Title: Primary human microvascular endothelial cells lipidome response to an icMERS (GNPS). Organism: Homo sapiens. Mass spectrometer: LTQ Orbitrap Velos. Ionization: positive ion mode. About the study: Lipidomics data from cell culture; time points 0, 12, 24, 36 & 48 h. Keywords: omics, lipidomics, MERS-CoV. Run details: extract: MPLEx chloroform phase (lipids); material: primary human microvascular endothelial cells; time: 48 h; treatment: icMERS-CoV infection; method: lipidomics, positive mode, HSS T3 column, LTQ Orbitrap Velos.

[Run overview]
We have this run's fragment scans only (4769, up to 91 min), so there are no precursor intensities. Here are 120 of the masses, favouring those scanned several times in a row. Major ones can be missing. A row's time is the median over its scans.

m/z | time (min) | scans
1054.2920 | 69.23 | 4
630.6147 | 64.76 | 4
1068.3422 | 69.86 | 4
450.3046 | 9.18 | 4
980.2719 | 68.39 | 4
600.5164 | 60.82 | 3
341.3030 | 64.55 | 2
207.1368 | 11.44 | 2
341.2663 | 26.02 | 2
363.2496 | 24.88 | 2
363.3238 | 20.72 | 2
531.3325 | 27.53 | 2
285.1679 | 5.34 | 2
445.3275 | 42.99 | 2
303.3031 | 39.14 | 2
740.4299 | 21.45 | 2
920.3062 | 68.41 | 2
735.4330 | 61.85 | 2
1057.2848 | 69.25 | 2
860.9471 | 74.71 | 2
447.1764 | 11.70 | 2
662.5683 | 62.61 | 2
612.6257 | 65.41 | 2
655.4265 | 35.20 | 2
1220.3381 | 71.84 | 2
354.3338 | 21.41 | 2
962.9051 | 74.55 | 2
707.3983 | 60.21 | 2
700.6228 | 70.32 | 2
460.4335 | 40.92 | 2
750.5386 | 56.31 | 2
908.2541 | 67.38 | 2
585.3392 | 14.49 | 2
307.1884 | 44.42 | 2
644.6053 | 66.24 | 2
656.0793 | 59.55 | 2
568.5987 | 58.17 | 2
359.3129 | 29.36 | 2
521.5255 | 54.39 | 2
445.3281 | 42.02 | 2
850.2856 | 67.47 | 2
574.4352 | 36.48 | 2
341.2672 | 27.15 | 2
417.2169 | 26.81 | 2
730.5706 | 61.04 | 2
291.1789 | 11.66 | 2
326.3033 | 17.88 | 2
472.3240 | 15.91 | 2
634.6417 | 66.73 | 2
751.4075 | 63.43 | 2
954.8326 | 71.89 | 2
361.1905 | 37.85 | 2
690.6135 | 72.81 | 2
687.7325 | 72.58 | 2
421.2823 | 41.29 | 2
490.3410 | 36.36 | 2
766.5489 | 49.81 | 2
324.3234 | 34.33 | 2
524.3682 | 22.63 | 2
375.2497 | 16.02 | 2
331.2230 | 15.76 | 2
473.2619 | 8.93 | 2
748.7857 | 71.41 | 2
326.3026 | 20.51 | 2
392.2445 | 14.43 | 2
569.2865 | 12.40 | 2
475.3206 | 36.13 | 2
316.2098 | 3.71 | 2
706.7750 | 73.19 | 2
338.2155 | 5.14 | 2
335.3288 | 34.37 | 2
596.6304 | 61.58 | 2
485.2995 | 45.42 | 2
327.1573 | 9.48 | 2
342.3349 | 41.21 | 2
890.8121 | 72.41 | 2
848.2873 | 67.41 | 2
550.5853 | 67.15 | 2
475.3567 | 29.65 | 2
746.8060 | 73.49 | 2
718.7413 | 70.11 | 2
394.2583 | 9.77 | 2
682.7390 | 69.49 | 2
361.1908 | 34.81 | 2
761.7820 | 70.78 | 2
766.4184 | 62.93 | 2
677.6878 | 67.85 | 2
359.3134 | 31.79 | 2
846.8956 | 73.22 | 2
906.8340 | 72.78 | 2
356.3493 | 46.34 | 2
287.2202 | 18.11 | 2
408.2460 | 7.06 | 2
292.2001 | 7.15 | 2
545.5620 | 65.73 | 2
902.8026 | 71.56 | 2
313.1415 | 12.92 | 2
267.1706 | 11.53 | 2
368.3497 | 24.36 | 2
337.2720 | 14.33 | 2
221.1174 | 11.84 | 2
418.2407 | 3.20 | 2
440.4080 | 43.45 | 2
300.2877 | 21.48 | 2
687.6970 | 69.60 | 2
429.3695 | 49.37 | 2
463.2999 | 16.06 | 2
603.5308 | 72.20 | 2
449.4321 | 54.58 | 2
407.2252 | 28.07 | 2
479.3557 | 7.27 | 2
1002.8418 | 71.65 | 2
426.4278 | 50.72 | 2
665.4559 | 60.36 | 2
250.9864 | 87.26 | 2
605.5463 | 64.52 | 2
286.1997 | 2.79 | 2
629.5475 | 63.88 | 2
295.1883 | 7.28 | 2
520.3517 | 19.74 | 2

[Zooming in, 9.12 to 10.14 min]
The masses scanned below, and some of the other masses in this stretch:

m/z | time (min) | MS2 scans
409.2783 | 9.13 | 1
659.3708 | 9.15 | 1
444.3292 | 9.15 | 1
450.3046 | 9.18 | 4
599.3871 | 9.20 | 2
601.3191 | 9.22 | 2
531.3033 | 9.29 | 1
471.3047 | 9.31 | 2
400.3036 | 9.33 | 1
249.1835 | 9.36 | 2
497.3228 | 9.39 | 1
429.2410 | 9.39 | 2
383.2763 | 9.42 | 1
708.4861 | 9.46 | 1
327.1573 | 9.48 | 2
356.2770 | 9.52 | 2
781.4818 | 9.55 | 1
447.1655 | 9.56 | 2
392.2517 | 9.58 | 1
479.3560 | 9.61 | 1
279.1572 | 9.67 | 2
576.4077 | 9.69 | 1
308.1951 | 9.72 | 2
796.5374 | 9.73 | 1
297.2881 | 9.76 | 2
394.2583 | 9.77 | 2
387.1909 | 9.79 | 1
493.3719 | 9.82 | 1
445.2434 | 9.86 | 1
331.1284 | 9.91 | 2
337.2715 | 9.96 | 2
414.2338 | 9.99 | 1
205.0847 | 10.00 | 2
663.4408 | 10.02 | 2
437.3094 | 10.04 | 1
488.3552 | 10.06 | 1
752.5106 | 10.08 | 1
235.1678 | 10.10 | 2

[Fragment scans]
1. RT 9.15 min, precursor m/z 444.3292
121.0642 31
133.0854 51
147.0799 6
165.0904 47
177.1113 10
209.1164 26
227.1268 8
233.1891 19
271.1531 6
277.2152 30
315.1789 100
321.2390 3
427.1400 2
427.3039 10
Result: Likely CC(C)(C)CC(C)(C)c1ccc(OCCOCCOCCOCCOCCO)cc1 (C24H42O6, [M+NH4]+).
Peak formulas, by exact mass:
  121.0642 C8H9O+
  147.0799 C10H11O+
  165.0904 C10H13O2+
  209.1164 C12H17O3+
  227.1268 C12H19O4+
  233.1891 C16H25O+ from *CCOc1ccc(C(C)(C)CC(C)(C)C)cc1
  271.1531 C14H23O5+
  315.1789 C16H27O6+ from *c1ccc(OCCOCCOCCOCCOCCO)cc1
  427.3039 C24H43O6+ loss of NH3
Structure candidates for C24H42O6 [M+NH4]+, most likely first:
  CC(C)(C)CC(C)(C)c1ccc(OCCOCCOCCOCCOCCO)cc1 0.71
  CCCCCC(C)(C)c1ccc(OCCOCCOCCOCCOCCO)cc1 0.04
  not listed 0.25

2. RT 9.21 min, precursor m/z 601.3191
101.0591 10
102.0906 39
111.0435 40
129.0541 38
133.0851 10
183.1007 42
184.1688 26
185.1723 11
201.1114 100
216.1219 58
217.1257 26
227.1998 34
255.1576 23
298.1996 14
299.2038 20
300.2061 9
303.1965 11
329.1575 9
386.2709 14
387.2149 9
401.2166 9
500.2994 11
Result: [M+H]+ of C30H48O12; probably (AA-BD)3 cyclic, O=C1CCCCC(=O)OCCCCOC(=O)CCCCC(=O)OCCCCOC(=O)CCCCC(=O)OCCCCO1 or a near isomer.
Peak formulas, by exact mass:
  101.0591 C5H9O2+
  111.0435 C6H7O2+
  129.0541 C6H9O3+
  133.0851 C6H13O3+
  183.1007 C10H15O3+
  201.1114 C10H17O4+
  227.1998 C14H27O2+
  255.1576 C14H23O4+
  329.1575 C16H25O7+
  401.2166 C20H33O8+
Structure candidates for C30H48O12 [M+H]+, most likely first:
  (AA-BD)3 cyclic, O=C1CCCCC(=O)OCCCCOC(=O)CCCCC(=O)OCCCCOC(=O)CCCCC(=O)OCCCCO1 0.34
  not listed 0.66

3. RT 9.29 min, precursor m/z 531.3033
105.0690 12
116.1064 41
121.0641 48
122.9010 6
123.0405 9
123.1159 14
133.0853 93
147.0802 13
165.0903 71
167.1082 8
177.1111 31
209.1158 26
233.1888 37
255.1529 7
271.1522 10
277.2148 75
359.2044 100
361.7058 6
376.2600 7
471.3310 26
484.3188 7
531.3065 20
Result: Tentative formulas, best first: C29H43N2O7+, score 0.59. Assuming C29H43N2O7+: fragments: 376.2600 C26H34NO+, 359.2044 C18H31O7+, 277.2148 C18H29O2+, 271.1522 C14H23O5+, 255.1529 C9H23N2O6+, 233.1888 C16H25O+, 209.1158 C12H17O3+, 165.0903 C10H13O2+, 147.0802 C10H11O+, 123.1159 C9H15+, 121.0641 C8H9O+, 116.1064 C6H14NO+, 105.0690 C8H9+. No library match.

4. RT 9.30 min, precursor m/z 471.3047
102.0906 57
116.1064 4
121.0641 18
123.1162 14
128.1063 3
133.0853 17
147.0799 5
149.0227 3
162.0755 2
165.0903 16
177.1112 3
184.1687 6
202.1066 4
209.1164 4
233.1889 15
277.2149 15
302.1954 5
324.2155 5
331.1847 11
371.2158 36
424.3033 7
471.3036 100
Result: Small ions: 133.0853 C6H13O3+, 123.1162 C9H15+, 121.0641 C8H9O+, 116.1064 C6H14NO+, 102.0906 C5H12NO+. Often a marker: 133.0853 (polyethylene glycol unit); isomers are possible. Tentative formulas, best first: C24H43N2O7+, score 0.19. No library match.

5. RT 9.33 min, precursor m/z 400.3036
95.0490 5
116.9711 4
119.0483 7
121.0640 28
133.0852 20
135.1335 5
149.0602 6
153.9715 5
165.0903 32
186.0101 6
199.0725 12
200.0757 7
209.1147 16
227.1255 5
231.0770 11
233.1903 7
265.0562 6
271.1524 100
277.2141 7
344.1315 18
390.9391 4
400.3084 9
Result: Tentatively Triton X-45(n=4), CC(C)(C)CC(C)(C)c1ccc(OCCOCCOCCOCCO)cc1 (C22H38O5, [M+NH4]+). Class: Benzene and substituted derivatives. This scan alone may not settle the call.
Peak formulas, by exact mass:
  95.0490 C6H7O+
  119.0483 C8H7O+
  121.0640 C8H9O+
  165.0903 C10H13O2+
  271.1524 C14H23O5+
  400.3084 C22H42NO5+ precursor
Structure candidates for C22H38O5 [M+NH4]+, most likely first:
  Triton X-45(n=4), CC(C)(C)CC(C)(C)c1ccc(OCCOCCOCCOCCO)cc1 0.57
  CCCCCC(C)(C)c1ccc(OCCOCCOCCOCCO)cc1 0.03
  not listed 0.40

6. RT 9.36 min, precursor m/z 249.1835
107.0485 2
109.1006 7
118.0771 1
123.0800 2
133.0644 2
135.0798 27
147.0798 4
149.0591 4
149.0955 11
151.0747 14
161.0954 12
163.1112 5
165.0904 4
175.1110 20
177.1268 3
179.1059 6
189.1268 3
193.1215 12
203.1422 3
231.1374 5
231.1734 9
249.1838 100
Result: Ion formula C16H25O2+; adduct and structure open.
Peak formulas, by exact mass:
  107.0485 C7H7O+
  109.1006 C8H13+
  123.0800 C8H11O+
  133.0644 C9H9O+
  135.0798 C9H11O+
  147.0798 C10H11O+
  149.0591 C9H9O2+
  149.0955 C10H13O+
  151.0747 C9H11O2+ loss of C7H14
  161.0954 C11H13O+ loss of C5H12O
  163.1112 C11H15O+ loss of C5H10O
  165.0904 C10H13O2+ loss of C6H12
  175.1110 C12H15O+ loss of C4H10O
  177.1268 C12H17O+ loss of C4H8O
  179.1059 C11H15O2+ loss of C5H10
  189.1268 C13H17O+ loss of C3H8O
  193.1215 C12H17O2+ loss of C4H8
  203.1422 C14H19O+ loss of C2H6O
  231.1734 C16H23O+ loss of H2O
  249.1838 C16H25O2+ precursor

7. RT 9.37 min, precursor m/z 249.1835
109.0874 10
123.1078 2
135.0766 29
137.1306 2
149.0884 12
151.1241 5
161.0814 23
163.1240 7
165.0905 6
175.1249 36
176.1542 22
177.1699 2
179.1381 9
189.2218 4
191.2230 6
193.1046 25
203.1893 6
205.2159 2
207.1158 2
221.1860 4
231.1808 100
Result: Tentative composition C16H25O2+. This scan alone may not settle the call. Much of the strong signal is not assigned to this ion.

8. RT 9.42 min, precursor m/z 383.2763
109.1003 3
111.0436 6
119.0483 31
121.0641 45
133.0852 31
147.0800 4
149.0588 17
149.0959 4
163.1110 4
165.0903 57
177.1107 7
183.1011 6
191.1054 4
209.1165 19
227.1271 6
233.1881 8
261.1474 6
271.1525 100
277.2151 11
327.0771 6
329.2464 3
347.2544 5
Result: Likely Triton X-45(n=4), CC(C)(C)CC(C)(C)c1ccc(OCCOCCOCCOCCO)cc1 (C22H38O5, [M+H]+).
Peak formulas, by exact mass:
  111.0436 C6H7O2+
  119.0483 C8H7O+
  121.0641 C8H9O+
  147.0800 C10H11O+
  149.0588 C9H9O2+
  163.1110 C11H15O+
  165.0903 C10H13O2+
  183.1011 C10H15O3+
  209.1165 C12H17O3+
  227.1271 C12H19O4+
  233.1881 C16H25O+ from *CCOc1ccc(C(C)(C)CC(C)(C)C)cc1
  271.1525 C14H23O5+ from *c1ccc(OCCOCCOCCOCCO)cc1
  277.2151 C18H29O2+ from *CCOCCOc1ccc(C(C)(C)CC(C)(C)C)cc1
Structure candidates for C22H38O5 [M+H]+, most likely first:
  Triton X-45(n=4), CC(C)(C)CC(C)(C)c1ccc(OCCOCCOCCOCCO)cc1 0.75
  not listed 0.25

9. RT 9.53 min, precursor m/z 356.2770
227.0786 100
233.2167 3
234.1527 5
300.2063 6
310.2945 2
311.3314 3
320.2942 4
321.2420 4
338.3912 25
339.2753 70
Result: Tentative composition C20H38NO4+. This scan alone may not settle the call. Much of the strong signal is not assigned to this ion.

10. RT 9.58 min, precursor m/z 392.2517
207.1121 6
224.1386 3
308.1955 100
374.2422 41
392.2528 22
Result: Ion formula C21H34N3O4+; adduct and structure open.
Peak formulas, by exact mass:
  207.1121 C11H15N2O2+
  308.1955 C16H26N3O3+ loss of C5H8O
  374.2422 C21H32N3O3+ loss of H2O
  392.2528 C21H34N3O4+ precursor

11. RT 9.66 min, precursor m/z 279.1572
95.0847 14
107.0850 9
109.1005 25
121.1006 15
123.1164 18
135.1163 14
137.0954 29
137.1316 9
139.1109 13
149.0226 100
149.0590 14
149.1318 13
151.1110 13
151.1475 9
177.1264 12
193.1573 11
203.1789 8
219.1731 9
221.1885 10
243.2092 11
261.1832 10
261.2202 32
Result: C16H23O4+; most likely C16H22O4 as [M+H]+. No structure assigned. Class: Benzene and substituted derivatives.
Peak formulas, by exact mass:
  95.0847 C7H11+
  107.0850 C8H11+
  109.1005 C8H13+
  121.1006 C9H13+
  123.1164 C9H15+
  135.1163 C10H15+
  137.0954 C9H13O+
  137.1316 C10H17+
  139.1109 C9H15O+
  149.0226 C8H5O3+
  149.0590 C9H9O2+
  149.1318 C11H17+
  151.1110 C10H15O+
  151.1475 C11H19+
  177.1264 C12H17O+
  193.1573 C13H21O+ loss of C3H2O3
Structure candidates for C16H22O4 [M+H]+, most likely first:
  Diisobutyl phthalate, CC(C)COC(=O)c1ccccc1C(=O)OCC(C)C 0.27
  Dibutyl phthalate, CCCCOC(=O)c1ccccc1C(=O)OCCCC 0.15
  MEHP, CCCCC(CC)COC(=O)c1ccccc1C(=O)O 0.08
  Octyl hydrogen phthalate, CCCCCCCCOC(=O)c1ccccc1C(=O)O 0.06
  not listed 0.44

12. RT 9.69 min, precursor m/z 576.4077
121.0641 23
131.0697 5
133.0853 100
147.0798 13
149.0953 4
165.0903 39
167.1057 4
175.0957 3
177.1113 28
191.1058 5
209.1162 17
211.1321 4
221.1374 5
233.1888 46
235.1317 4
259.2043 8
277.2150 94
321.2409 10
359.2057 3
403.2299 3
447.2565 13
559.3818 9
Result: Tentatively Anapoe-X-114, CC(C)(C)CC(C)(C)c1ccc(OCCOCCOCCOCCOCCOCCOCCOCCO)cc1 (C30H54O9, [M+NH4]+). Class: Benzene and substituted derivatives.
Peak formulas, by exact mass:
  121.0641 C8H9O+
  131.0697 C6H11O3+
  133.0853 C6H13O3+
  147.0798 C10H11O+
  149.0953 C10H13O+
  165.0903 C10H13O2+
  177.1113 C8H17O4+
  191.1058 C12H15O2+
  209.1162 C12H17O3+
  221.1374 C10H21O5+
  233.1888 C16H25O+
  259.2043 C18H27O+
  277.2150 C18H29O2+
  447.2565 C22H39O9+
  559.3818 C30H55O9+ loss of NH3
Structure candidates for C30H54O9 [M+NH4]+, most likely first:
  Anapoe-X-114, CC(C)(C)CC(C)(C)c1ccc(OCCOCCOCCOCCOCCOCCOCCOCCO)cc1 0.61
  not listed 0.39

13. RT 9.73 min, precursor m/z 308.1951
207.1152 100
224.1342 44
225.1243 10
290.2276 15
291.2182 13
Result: Ion formula C16H26N3O3+; adduct and structure open. This scan alone may not settle the call. Much of the strong signal is not assigned to this ion.

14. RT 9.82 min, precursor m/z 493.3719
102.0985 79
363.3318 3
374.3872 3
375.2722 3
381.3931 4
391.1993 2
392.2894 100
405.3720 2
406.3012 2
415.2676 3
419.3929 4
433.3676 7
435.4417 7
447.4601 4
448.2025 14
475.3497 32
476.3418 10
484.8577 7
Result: Tentative composition C27H49N4O4+.

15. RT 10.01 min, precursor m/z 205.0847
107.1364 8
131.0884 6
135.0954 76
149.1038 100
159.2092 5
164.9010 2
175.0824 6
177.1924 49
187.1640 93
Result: Tentative composition C12H13O3+. This scan alone may not settle the call. Much of the strong signal is not assigned to this ion.

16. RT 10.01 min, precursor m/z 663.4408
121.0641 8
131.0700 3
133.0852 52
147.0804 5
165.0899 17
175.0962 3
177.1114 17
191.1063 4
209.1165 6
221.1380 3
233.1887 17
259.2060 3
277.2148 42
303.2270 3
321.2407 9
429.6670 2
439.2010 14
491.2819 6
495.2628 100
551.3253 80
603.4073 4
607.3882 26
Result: Small ions: 133.0852 C6H13O3+, 121.0641 C8H9O+. Often a marker: 133.0852 (polyethylene glycol unit); isomers are possible. Formula: undetermined. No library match.

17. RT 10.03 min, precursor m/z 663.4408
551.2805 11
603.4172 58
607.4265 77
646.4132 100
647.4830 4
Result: Mass differences fit NH3 to 646.4132. Formula: undetermined. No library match.

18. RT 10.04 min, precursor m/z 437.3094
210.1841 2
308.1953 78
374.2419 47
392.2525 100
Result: Tentative composition C23H41N4O4+.
Peak formulas, by exact mass:
  308.1953 C16H26N3O3+
  374.2419 C21H32N3O3+
  392.2525 C21H34N3O4+ loss of C2H7N

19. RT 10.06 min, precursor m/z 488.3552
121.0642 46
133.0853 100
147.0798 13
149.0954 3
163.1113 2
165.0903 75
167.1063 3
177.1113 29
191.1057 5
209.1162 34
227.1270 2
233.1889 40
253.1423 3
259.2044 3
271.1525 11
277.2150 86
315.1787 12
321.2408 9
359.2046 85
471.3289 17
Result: Likely CC(C)(C)CC(C)(C)c1ccc(OCCOCCOCCOCCOCCOCCO)cc1 (C26H46O7, [M+NH4]+).
Peak formulas, by exact mass:
  121.0642 C8H9O+
  147.0798 C10H11O+
  165.0903 C10H13O2+
  191.1057 C12H15O2+
  209.1162 C12H17O3+
  233.1889 C16H25O+ from *CCOc1ccc(C(C)(C)CC(C)(C)C)cc1
  271.1525 C14H23O5+
  315.1787 C16H27O6+
  359.2046 C18H31O7+ from *c1ccc(OCCOCCOCCOCCOCCOCCO)cc1
  471.3289 C26H47O7+ loss of NH3
Structure candidates for C26H46O7 [M+NH4]+, most likely first:
  CC(C)(C)CC(C)(C)c1ccc(OCCOCCOCCOCCOCCOCCO)cc1 0.73
  not listed 0.27

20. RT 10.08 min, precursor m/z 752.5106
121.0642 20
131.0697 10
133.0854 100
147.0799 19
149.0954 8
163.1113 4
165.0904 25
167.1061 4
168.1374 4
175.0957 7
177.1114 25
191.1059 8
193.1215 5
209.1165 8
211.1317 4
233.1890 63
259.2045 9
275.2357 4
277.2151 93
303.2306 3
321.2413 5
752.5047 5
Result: Tentatively CC(C)(C)CC(C)(C)c1ccc(OCCOCCOCCOCCOCCOCCOCCOCCOCCOCCOCCOCCO)cc1 or a related isomer (C38H70O13, [M+NH4]+).
Peak formulas, by exact mass:
  121.0642 C8H9O+
  131.0697 C6H11O3+
  133.0854 C6H13O3+
  147.0799 C10H11O+
  149.0954 C10H13O+
  165.0904 C10H13O2+
  168.1374 C10H18NO+
  175.0957 C8H15O4+
  177.1114 C8H17O4+
  191.1059 C12H15O2+
  193.1215 C12H17O2+
  209.1165 C12H17O3+
  233.1890 C16H25O+
  259.2045 C18H27O+
  277.2151 C18H29O2+
  321.2413 C20H33O3+
  752.5047 C38H74NO13+ precursor
Structure candidates for C38H70O13 [M+NH4]+, most likely first:
  CC(C)(C)CC(C)(C)c1ccc(OCCOCCOCCOCCOCCOCCOCCOCCOCCOCCOCCOCCO)cc1 0.25
  CCCCCCCCc1ccc(OCCOCCOCCOCCOCCOCCOCCOCCOCCOCCOCCOCCO)cc1 0.17
  not listed 0.58

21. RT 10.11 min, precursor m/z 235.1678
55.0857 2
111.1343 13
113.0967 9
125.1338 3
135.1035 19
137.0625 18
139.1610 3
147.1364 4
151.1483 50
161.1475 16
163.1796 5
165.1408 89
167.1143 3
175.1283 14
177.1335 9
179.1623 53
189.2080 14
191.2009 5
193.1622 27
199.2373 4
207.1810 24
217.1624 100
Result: Tentative composition C15H23O2+. Much of the strong signal is not assigned to this ion.

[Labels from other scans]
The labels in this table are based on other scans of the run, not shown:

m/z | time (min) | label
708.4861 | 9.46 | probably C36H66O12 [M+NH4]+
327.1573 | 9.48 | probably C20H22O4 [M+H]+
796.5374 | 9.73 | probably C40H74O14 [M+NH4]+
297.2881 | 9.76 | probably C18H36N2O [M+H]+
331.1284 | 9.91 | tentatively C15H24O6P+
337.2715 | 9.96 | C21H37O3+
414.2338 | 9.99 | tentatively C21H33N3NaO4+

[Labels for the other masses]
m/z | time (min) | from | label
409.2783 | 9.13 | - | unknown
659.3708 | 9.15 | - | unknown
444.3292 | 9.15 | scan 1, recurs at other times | likely CC(C)(C)CC(C)(C)c1ccc(OCCOCCOCCOCCOCCO)cc1, C24H42O6 [M+NH4]+, usually a lab contaminant (perhaps background, or a peak's tail)
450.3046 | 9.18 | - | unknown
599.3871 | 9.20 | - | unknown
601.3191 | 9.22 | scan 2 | likely (AA-BD)3 cyclic or an isomer, C30H48O12 [M+H]+, usually a lab contaminant
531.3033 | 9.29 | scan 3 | unknown
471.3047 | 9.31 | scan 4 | unknown
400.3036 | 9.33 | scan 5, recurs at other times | tentatively Triton X-45(n=4), C22H38O5 [M+NH4]+, usually a lab contaminant (perhaps background, or a peak's tail)
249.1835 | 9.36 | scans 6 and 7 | C16H25O2+
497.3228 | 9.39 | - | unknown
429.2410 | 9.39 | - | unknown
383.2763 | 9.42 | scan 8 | likely Triton X-45(n=4), C22H38O5 [M+H]+, usually a lab contaminant
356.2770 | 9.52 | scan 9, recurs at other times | tentatively C20H38NO4+ (the spectrum may be mixed) (perhaps background, or a peak's tail)
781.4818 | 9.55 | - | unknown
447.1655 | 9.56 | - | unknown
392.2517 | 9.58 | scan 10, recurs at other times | C21H34N3O4+ (perhaps background, or a peak's tail)
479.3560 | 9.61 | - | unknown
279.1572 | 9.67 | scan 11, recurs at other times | probably C16H22O4 [M+H]+ (perhaps background, or a peak's tail)
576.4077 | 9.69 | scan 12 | tentatively Anapoe-X-114, C30H54O9 [M+NH4]+, usually a lab contaminant
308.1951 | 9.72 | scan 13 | probably C16H26N3O3+ (the spectrum may be mixed)
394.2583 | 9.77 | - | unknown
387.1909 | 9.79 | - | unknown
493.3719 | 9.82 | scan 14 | tentatively C27H49N4O4+
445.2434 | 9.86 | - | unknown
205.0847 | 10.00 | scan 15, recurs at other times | tentatively C12H13O3+ (the spectrum may be mixed) (perhaps background, or a peak's tail)
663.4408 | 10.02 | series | probably an ethoxylated polymer, one of a series with steps of C2H4O
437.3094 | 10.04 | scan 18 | tentatively C23H41N4O4+
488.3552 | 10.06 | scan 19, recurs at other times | likely CC(C)(C)CC(C)(C)c1ccc(OCCOCCOCCOCCOCCOCCO)cc1, C26H46O7 [M+NH4]+, usually a lab contaminant (perhaps background, or a peak's tail)
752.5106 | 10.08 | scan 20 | tentatively CC(C)(C)CC(C)(C)c1ccc(OCCOCCOCCOCCOCCOCCOCCOCCOCCOCCOCCOCCO)cc1 or an isomer, C38H70O13 [M+NH4]+, usually a lab contaminant
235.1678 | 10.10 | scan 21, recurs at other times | tentatively C15H23O2+ (the spectrum may be mixed) (perhaps background, or a peak's tail)